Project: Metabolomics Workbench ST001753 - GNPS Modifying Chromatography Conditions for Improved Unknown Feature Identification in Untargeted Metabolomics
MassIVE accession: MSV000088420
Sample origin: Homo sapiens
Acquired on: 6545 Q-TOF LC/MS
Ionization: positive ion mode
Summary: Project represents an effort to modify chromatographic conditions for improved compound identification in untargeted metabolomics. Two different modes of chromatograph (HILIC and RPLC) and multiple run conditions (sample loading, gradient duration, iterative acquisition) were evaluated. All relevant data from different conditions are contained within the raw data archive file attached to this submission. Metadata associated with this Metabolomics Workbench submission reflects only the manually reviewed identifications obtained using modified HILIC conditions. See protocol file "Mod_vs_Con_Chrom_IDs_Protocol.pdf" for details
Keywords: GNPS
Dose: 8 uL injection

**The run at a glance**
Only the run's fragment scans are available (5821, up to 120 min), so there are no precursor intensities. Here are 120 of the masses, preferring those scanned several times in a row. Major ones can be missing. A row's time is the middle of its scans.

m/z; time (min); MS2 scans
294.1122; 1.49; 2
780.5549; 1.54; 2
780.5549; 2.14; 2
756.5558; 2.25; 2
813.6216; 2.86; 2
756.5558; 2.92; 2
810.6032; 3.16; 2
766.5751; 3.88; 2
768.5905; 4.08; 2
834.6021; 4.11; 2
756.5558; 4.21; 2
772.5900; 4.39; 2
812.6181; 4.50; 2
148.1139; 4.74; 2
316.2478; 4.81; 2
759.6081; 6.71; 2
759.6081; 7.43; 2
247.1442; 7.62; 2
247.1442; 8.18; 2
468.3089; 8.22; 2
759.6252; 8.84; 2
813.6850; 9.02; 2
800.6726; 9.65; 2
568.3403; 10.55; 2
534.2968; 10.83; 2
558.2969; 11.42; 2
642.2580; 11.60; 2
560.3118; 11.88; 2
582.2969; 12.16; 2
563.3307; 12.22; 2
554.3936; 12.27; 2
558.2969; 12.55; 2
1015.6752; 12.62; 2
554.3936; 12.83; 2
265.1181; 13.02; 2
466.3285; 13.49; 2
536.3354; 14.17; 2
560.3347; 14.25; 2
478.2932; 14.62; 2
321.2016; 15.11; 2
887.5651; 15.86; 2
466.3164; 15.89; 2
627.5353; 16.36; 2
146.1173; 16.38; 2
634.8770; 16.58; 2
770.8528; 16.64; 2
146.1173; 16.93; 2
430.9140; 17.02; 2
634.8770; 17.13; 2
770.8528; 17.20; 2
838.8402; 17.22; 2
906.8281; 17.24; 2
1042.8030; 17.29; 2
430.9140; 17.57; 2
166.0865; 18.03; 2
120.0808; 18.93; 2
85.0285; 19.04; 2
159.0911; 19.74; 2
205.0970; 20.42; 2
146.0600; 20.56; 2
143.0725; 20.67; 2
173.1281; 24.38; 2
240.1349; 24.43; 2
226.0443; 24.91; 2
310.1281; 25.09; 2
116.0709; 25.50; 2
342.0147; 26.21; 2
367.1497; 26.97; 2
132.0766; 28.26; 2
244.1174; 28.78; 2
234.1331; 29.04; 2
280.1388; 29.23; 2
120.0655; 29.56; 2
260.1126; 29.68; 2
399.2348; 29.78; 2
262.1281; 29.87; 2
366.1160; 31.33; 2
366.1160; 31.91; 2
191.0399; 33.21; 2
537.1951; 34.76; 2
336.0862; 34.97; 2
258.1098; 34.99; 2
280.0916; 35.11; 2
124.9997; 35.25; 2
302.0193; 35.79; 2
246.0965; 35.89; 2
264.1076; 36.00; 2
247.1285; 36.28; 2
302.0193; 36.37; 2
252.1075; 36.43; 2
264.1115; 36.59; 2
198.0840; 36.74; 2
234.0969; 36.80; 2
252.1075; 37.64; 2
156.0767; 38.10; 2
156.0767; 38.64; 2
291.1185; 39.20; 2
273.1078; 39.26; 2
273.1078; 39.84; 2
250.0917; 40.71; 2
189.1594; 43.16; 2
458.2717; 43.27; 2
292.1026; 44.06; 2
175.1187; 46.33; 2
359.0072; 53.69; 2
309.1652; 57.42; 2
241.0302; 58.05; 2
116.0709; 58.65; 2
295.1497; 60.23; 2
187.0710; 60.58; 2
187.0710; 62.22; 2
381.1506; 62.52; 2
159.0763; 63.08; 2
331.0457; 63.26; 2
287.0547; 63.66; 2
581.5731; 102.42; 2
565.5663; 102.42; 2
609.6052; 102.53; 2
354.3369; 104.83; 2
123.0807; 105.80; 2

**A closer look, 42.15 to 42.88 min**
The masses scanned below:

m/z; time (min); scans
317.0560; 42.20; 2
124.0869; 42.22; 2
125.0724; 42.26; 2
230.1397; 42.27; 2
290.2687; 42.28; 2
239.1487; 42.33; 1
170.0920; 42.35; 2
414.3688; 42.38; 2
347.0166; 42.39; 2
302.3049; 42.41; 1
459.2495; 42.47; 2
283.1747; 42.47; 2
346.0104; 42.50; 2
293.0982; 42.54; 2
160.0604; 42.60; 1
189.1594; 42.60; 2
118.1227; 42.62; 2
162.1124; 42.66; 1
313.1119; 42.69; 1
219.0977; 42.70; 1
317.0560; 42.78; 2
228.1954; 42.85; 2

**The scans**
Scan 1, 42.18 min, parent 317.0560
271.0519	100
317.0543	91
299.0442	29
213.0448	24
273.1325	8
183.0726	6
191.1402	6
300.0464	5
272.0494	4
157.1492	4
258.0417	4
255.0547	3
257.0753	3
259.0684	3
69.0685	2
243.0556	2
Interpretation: Precursor loses H2O to 299.0442. Formula candidates: C15H10FN2O5+, score 0.58. The first would be C15H9FN2O5 as [M+H]+. Assuming C15H10FN2O5+: peaks explained: 299.0442 C15H8FN2O4+, 271.0519 C14H8FN2O3+, 213.0448 C12H6FN2O+.

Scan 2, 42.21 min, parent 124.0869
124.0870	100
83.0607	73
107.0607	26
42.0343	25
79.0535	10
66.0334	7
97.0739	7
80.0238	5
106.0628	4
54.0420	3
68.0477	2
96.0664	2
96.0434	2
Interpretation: The ion is C6H10N3+. Confidence 1.00.
Peak assignments: m/z 42.0343 C2H4N+ (C4H6N2 lost); m/z 66.0334 C4H4N+ (C2H6N2 lost); m/z 80.0238 C3H2N3+ (C3H8 lost); m/z 83.0607 C4H7N2+ (C2H3N lost); m/z 107.0607 C6H7N2+ (NH3 lost); m/z 124.0870 C6H10N3+ (precursor)

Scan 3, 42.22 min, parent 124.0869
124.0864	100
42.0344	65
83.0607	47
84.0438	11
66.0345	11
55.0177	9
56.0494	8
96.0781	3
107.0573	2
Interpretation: The ion is C6H10N3+. Confidence 0.98.
Peak assignments: m/z 42.0344 C2H4N+ (C4H6N2 lost); m/z 56.0494 C3H6N+ (C3H4N2 lost); m/z 66.0345 C4H4N+ (C2H6N2 lost); m/z 83.0607 C4H7N2+ (C2H3N lost); m/z 124.0864 C6H10N3+ (precursor)

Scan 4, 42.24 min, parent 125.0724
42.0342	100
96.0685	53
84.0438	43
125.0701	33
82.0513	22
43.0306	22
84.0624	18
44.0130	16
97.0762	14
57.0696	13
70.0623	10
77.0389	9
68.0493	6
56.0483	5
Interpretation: Tentative composition C6H9N2O+. Confidence 0.74.
Peak assignments: m/z 42.0342 C2H4N+ (C4H5NO lost); m/z 44.0130 CH2NO+ (C5H7N lost); m/z 57.0696 C4H9+ (C2N2O lost); m/z 68.0493 C4H6N+ (C2H3NO lost); m/z 84.0438 C4H6NO+ (C2H3N lost); m/z 97.0762 C5H9N2+ (CO lost); m/z 125.0701 C6H9N2O+ (precursor)

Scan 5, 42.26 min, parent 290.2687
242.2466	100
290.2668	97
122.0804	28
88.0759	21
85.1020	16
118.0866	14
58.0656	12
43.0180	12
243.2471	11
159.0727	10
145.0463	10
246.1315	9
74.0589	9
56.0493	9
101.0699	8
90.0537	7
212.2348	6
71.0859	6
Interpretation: Likely formula C16H35NO3 ([M+H]+, ion C16H36NO3+). Confidence 0.76.
Peak assignments: m/z 43.0180 C2H3O+; m/z 56.0493 C3H6N+; m/z 58.0656 C3H8N+; m/z 71.0859 C5H11+; m/z 74.0589 C3H8NO+; m/z 85.1020 C6H13+; m/z 88.0759 C4H10NO+; m/z 118.0866 C5H12NO2+; m/z 122.0804 C4H12NO3+; m/z 242.2466 C15H32NO+ (CH4O2 lost); m/z 290.2668 C16H36NO3+ (precursor)
Possible structures (probability): 0.06 hydroxyhexadecanoate, CCCCCCCCCCCCCCC(O)C(=O)O as [M+NH4]+; 0.03 N,N-bis(2-hydroxyethyl)dodecan-1-amine oxide, CCCCCCCCCCCC[N+]([O-])(CCO)CCO as [M+H]+; 0.03 16-hydroxypalmitic acid, O=C(O)CCCCCCCCCCCCCCCO as [M+NH4]+; 0.88 other

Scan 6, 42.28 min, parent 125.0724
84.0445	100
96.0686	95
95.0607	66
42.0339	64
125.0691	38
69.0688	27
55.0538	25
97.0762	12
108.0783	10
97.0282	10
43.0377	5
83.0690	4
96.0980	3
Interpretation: The ion is C6H9N2O+. Confidence 0.90.
Peak assignments: m/z 42.0339 C2H4N+ (C4H5NO lost); m/z 55.0538 C4H7+ (C2H2N2O lost); m/z 69.0688 C5H9+ (CN2O lost); m/z 84.0445 C4H6NO+ (C2H3N lost); m/z 95.0607 C5H7N2+ (CH2O lost); m/z 97.0762 C5H9N2+ (CO lost)

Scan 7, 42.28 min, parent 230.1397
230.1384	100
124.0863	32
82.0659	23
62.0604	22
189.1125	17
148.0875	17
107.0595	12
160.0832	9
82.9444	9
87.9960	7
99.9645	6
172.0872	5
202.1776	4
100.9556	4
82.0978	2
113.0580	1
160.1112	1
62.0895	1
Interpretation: The ion is C12H16N5+. Confidence 0.92. Class: Diazines. A better scan would help confirm this.
Peak assignments: m/z 82.0659 C5H8N+; m/z 107.0595 C6H7N2+; m/z 124.0863 C6H10N3+; m/z 148.0875 C8H10N3+ (C4H6N2 lost); m/z 172.0872 C10H10N3+ (C2H6N2 lost); m/z 189.1125 C10H13N4+ (C2H3N lost); m/z 230.1384 C12H16N5+ (precursor)

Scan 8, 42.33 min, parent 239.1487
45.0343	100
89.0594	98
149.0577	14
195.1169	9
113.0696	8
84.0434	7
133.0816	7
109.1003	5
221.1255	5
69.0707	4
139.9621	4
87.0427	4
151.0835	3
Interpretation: Likely pentaethylene glycol, OCCOCCOCCOCCOCCO (C10H22O6, [M+H]+). Confidence 0.75. Class: Organooxygen compounds. A better scan would help confirm this.
Peak assignments: m/z 45.0343 C2H5O+; m/z 69.0707 C5H9+; m/z 89.0594 C4H9O2+ (*CCOCCO); m/z 109.1003 C8H13+
Possible structures for C10H22O6 [M+H]+ (probability): 0.75 pentaethylene glycol, OCCOCCOCCOCCOCCO; 0.25 other

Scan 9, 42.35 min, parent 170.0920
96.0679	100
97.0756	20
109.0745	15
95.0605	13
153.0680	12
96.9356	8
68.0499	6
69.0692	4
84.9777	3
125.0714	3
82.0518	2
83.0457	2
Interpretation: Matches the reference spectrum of 3-methylhistidine. Formula C7H11N3O2, ion [M+H]+, structure Cn1cncc1CC(N)C(=O)O.
Peak assignments: m/z 68.0499 C4H6N+; m/z 95.0605 C5H7N2+ (*Cc1cncn1C); m/z 97.0756 C5H9N2+ (*Cc1cncn1C); m/z 125.0714 C6H9N2O+ (CH3NO lost)

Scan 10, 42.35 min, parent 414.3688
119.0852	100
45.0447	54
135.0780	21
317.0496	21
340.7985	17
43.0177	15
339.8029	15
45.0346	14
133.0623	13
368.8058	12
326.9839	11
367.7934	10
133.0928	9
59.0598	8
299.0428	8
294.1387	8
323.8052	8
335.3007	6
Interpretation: Fragments with one fitting formula: 119.0852 C9H11+, 59.0598 C2H7N2+, 43.0177 C2H3O+. Formula candidates: C23H48N3O3+, score 0.19.

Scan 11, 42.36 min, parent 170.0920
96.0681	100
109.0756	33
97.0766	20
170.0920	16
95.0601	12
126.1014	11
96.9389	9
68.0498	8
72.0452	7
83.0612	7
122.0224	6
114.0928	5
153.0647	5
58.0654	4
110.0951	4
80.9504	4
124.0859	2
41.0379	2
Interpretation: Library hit: 3-methylhistidine; C7H11N3O2; [M+H]+; Cn1cncc1CC(N)C(=O)O.
Peak assignments: m/z 68.0498 C4H6N+; m/z 83.0612 C4H7N2+ (*c1cncn1C); m/z 95.0601 C5H7N2+ (*Cc1cncn1C); m/z 97.0766 C5H9N2+ (*Cc1cncn1C); m/z 109.0756 C6H9N2+ (CH3NO2 lost); m/z 126.1014 C6H12N3+ (CO2 lost); m/z 153.0647 C7H9N2O2+ (NH3 lost); m/z 170.0920 C7H12N3O2+ (precursor)

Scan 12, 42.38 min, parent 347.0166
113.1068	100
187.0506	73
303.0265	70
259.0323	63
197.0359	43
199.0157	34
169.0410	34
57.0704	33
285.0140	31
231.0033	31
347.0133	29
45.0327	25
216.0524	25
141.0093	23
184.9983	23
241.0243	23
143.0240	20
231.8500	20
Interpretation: Precursor loses CO2 to 303.0265. Fragments with one fitting formula: 113.1068 C6H13N2+, 57.0704 C4H9+, 45.0327 C2H5O+.

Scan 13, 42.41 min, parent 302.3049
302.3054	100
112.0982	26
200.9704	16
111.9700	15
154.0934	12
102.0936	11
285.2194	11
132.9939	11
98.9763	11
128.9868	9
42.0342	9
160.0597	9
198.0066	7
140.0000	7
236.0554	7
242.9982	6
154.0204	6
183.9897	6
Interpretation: Tentative composition C18H40NO2+. Much of the strong signal is not assigned to this ion.

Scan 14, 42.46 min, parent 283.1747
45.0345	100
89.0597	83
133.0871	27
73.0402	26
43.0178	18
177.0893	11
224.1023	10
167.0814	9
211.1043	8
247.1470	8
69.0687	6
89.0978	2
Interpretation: Tentatively Hexaethylene glycol, OCCOCCOCCOCCOCCOCCO (C12H26O7, [M+H]+). A better scan would help confirm this. Confidence 0.68.
Peak assignments: m/z 43.0178 C2H3O+; m/z 45.0345 C2H5O+; m/z 89.0597 C4H9O2+
Possible structures for C12H26O7 [M+H]+ (probability): 0.68 Hexaethylene glycol, OCCOCCOCCOCCOCCOCCO; 0.32 other

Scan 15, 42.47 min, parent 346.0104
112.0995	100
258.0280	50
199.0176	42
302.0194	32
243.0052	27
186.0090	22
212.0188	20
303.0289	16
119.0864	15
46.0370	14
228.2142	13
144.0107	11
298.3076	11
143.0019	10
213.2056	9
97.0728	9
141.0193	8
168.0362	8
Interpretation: Precursor loses CO2 to 302.0194. Fragments with one fitting formula: 119.0864 C9H11+.

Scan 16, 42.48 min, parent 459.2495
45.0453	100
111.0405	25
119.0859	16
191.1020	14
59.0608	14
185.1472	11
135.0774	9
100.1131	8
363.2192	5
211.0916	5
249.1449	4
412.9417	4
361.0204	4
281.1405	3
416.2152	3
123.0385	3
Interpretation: Fragments with one fitting formula: 119.0859 C9H11+, 59.0608 C2H7N2+.

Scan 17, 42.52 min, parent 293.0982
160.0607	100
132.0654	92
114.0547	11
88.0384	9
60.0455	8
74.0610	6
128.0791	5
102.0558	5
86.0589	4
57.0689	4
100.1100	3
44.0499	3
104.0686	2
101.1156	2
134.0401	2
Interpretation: [M+H]+, C10H16N2O8, O=C(O)CN(CCN(CC(=O)O)CC(=O)O)CC(=O)O, EDTA [level 2] Stereochemistry is not determined.
Peak assignments: m/z 74.0610 C3H8NO+; m/z 86.0589 C4H8NO+; m/z 88.0384 C3H6NO2+; m/z 102.0558 C4H8NO2+; m/z 114.0547 C5H8NO2+; m/z 132.0654 C5H10NO3+; m/z 160.0607 C6H10NO4+ (*CCN(CC(=O)O)CC(=O)O)

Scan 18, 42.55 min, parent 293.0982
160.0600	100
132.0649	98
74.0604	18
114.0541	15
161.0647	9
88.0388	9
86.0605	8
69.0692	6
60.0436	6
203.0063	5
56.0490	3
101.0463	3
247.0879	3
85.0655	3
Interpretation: [M+H]+, C10H16N2O8, N(CCN(CC(=O)O)CC(=O)O)(CC(=O)O)CC(=O)O, EDTA [level 2] Isomers are not excluded.
Peak assignments: m/z 56.0490 C3H6N+; m/z 60.0436 C2H6NO+; m/z 74.0604 C3H8NO+; m/z 86.0605 C4H8NO+; m/z 88.0388 C3H6NO2+; m/z 114.0541 C5H8NO2+; m/z 132.0649 C5H10NO3+; m/z 160.0600 C6H10NO4+ (*CCN(CC(=O)O)CC(=O)O)

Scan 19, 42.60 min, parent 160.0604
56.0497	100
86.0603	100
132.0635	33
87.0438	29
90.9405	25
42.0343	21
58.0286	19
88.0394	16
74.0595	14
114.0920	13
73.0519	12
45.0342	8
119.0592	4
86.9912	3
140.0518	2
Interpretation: Likely formula C6H9NO4 ([M+H]+, ion C6H10NO4+). Confidence 0.91.
Peak assignments: m/z 42.0343 C2H4N+; m/z 45.0342 C2H5O+; m/z 56.0497 C3H6N+; m/z 58.0286 C2H4NO+; m/z 74.0595 C3H8NO+ (C3H2O3 lost); m/z 86.0603 C4H8NO+ (C2H2O3 lost); m/z 87.0438 C4H7O2+ (C2H3NO2 lost); m/z 88.0394 C3H6NO2+ (C3H4O2 lost)
Possible structures (probability): 0.16 2-(2-oxomorpholin-4-yl)acetic acid, O=C(O)CN1CCOC(=O)C1 as [M+H]+; 0.16 N-(2-hydroxyethyl)iminodiacetic acid, O=C(O)CN(CCO)CC(=O)O as [M+H-H2O]+; 0.07 4-(2-hydroxyethyl)morpholine-2,5-dione, O=C1CN(CCO)C(=O)CO1 as [M+H]+; 0.61 other

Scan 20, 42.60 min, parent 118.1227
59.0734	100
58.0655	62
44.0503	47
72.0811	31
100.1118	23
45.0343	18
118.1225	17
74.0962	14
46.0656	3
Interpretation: Likely N,N-Diethylethanolamine, CCN(CC)CCO (C6H15NO, [M+H]+). Confidence 0.80.
Peak assignments: m/z 44.0503 C2H6N+ (C4H10O lost); m/z 45.0343 C2H5O+ (C4H11N lost); m/z 58.0655 C3H8N+ (C3H8O lost); m/z 72.0811 C4H10N+ (C2H6O lost); m/z 74.0962 C4H12N+ (C2H4O lost); m/z 100.1118 C6H14N+ (H2O lost); m/z 118.1225 C6H16NO+ (precursor)
Possible structures for C6H15NO [M+H]+ (probability): 0.80 N,N-Diethylethanolamine, CCN(CC)CCO; 0.20 other

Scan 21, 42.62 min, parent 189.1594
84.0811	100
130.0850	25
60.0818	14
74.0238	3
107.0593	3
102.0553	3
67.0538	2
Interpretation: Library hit: Nepsilon,nepsilon,nepsilon-trimethyllysine; C9H20N2O2; [M+H]+; O=C([O-])C(N)CCCC[N+](C)(C)C.
Peak assignments: m/z 67.0538 C5H7+; m/z 74.0238 C2H4NO2+; m/z 84.0811 C5H10N+

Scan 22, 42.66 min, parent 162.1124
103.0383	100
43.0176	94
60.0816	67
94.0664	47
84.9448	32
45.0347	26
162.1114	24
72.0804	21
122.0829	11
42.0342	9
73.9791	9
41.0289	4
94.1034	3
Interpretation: The ion is C7H16NO3+. Confidence 1.00.
Peak assignments: m/z 42.0342 C2H4N+; m/z 43.0176 C2H3O+; m/z 60.0816 C3H10N+; m/z 72.0804 C4H10N+ (C3H6O3 lost); m/z 103.0383 C4H7O3+ (C3H9N lost); m/z 162.1114 C7H16NO3+ (precursor)
Possible structures for C7H16NO3 [M]+ (probability): 0.19 2-acetylperoxyethyl(trimethyl)azanium, CC(=O)OOCC[N+](C)(C)C; 0.13 Carnitine, C[N+](C)(C)CC(O)CC(=O)O; 0.12 CC(=O)OC(O)C[N+](C)(C)C (in silico); 0.08 2-(2-hydroxyacetyl)oxyethyl-trimethylazanium, C[N+](C)(C)CCOC(=O)CO; 0.04 2-carboxyoxypropyl(trimethyl)azanium, CC(C[N+](C)(C)C)OC(=O)O; 0.44 other

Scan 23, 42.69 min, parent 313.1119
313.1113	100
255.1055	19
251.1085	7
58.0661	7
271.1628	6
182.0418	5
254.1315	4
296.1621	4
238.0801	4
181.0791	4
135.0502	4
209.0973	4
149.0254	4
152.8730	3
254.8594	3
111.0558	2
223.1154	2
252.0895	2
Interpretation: Tentative composition C10H18N4NaO6+. A better scan would help confirm this. Confidence 0.75.
Peak assignments: m/z 58.0661 C3H8N+; m/z 111.0558 C5H7N2O+; m/z 223.1154 C8H16N4NaO2+ (C2H2O4 lost); m/z 238.0801 C8H13N3NaO4+ (C2H5NO2 lost); m/z 255.1055 C8H16N4NaO4+ (C2H2O2 lost); m/z 313.1113 C10H18N4NaO6+ (precursor)
Possible structures for C10H18N4O6 [M+Na]+ (probability): 0.18 Argininosuccinic acid, N=C(NCCCC(N)C(=O)O)NC(CC(=O)O)C(=O)O; 0.08 NC(=O)CN(CCN(CC(N)=O)CC(=O)O)CC(=O)O; 0.74 other

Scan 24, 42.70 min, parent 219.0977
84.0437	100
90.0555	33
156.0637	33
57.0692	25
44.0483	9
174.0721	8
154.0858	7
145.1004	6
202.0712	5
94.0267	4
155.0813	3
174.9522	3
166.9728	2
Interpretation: Likely CC(NC(=O)CCC(N)C(=O)O)C(=O)O (C8H14N2O5, [M+H]+). Confidence 0.78.
Peak assignments: m/z 57.0692 C4H9+; m/z 84.0437 C4H6NO+; m/z 90.0555 C3H8NO2+; m/z 202.0712 C8H12NO5+ (NH3 lost)
Possible structures for C8H14N2O5 [M+H]+ (probability): 0.78 CC(NC(=O)CCC(N)C(=O)O)C(=O)O; 0.22 other

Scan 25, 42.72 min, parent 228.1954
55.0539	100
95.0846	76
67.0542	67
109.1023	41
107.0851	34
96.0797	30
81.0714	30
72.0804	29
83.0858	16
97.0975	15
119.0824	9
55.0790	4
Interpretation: The ion is C13H26NO2+. Confidence 1.00.
Peak assignments: m/z 55.0539 C4H7+; m/z 67.0542 C5H7+; m/z 72.0804 C4H10N+; m/z 83.0858 C6H11+; m/z 95.0846 C7H11+; m/z 96.0797 C6H10N+; m/z 107.0851 C8H11+

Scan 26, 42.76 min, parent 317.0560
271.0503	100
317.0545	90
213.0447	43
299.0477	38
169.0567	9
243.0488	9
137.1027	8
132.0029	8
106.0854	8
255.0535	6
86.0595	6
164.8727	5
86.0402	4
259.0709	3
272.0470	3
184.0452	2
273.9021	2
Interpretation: Precursor loses CH2O2 to 271.0503. Fragments with one fitting formula: 106.0854 C4H12NO2+, 86.0595 C4H8NO+.

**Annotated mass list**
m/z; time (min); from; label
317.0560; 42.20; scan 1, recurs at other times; not assigned (perhaps background, or a peak's tail)
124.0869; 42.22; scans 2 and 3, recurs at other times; C6H10N3+ (perhaps background, or a peak's tail)
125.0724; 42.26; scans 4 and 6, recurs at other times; tentatively C6H9N2O+ (perhaps background, or a peak's tail)
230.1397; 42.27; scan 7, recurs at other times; probably C12H16N5+ (perhaps background, or a peak's tail)
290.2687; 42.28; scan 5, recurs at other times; probably C16H35NO3 [M+H]+ (perhaps background, or a peak's tail)
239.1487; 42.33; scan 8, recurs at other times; likely pentaethylene glycol, C10H22O6 [M+H]+, usually a lab contaminant (perhaps background, or a peak's tail)
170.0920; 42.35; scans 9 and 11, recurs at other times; putatively 3-methylhistidine, C7H11N3O2 [M+H]+ (perhaps background, or a peak's tail)
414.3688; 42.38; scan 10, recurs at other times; not assigned (perhaps background, or a peak's tail)
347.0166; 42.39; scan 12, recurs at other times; not assigned (perhaps background, or a peak's tail)
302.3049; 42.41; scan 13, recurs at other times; tentatively C18H40NO2+ (the spectrum may be mixed) (perhaps background, or a peak's tail)
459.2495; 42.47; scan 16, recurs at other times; not assigned (perhaps background, or a peak's tail)
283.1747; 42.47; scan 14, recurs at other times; tentatively Hexaethylene glycol, C12H26O7 [M+H]+, usually a lab contaminant (perhaps background, or a peak's tail)
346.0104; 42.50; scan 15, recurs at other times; not assigned (perhaps background, or a peak's tail)
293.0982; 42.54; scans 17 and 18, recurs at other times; putatively EDTA, C10H16N2O8 [M+H]+, usually a lab contaminant (perhaps background, or a peak's tail)
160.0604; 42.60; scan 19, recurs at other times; probably C6H9NO4 [M+H]+ (perhaps background, or a peak's tail)
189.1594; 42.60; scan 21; putatively Nepsilon,nepsilon,nepsilon-trimethyllysine, C9H20N2O2 [M+H]+
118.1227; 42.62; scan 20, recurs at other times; likely N,N-Diethylethanolamine, C6H15NO [M+H]+, usually a lab contaminant (perhaps background, or a peak's tail)
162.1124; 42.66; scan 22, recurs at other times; C7H16NO3+ (perhaps background, or a peak's tail)
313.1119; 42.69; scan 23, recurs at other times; tentatively C10H18N4NaO6+ (perhaps background, or a peak's tail)
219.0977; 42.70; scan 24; likely CC(NC(=O)CCC(N)C(=O)O)C(=O)O, C8H14N2O5 [M+H]+
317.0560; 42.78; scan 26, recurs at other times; not assigned (perhaps background, or a peak's tail)
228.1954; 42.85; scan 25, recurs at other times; C13H26NO2+ (perhaps background, or a peak's tail)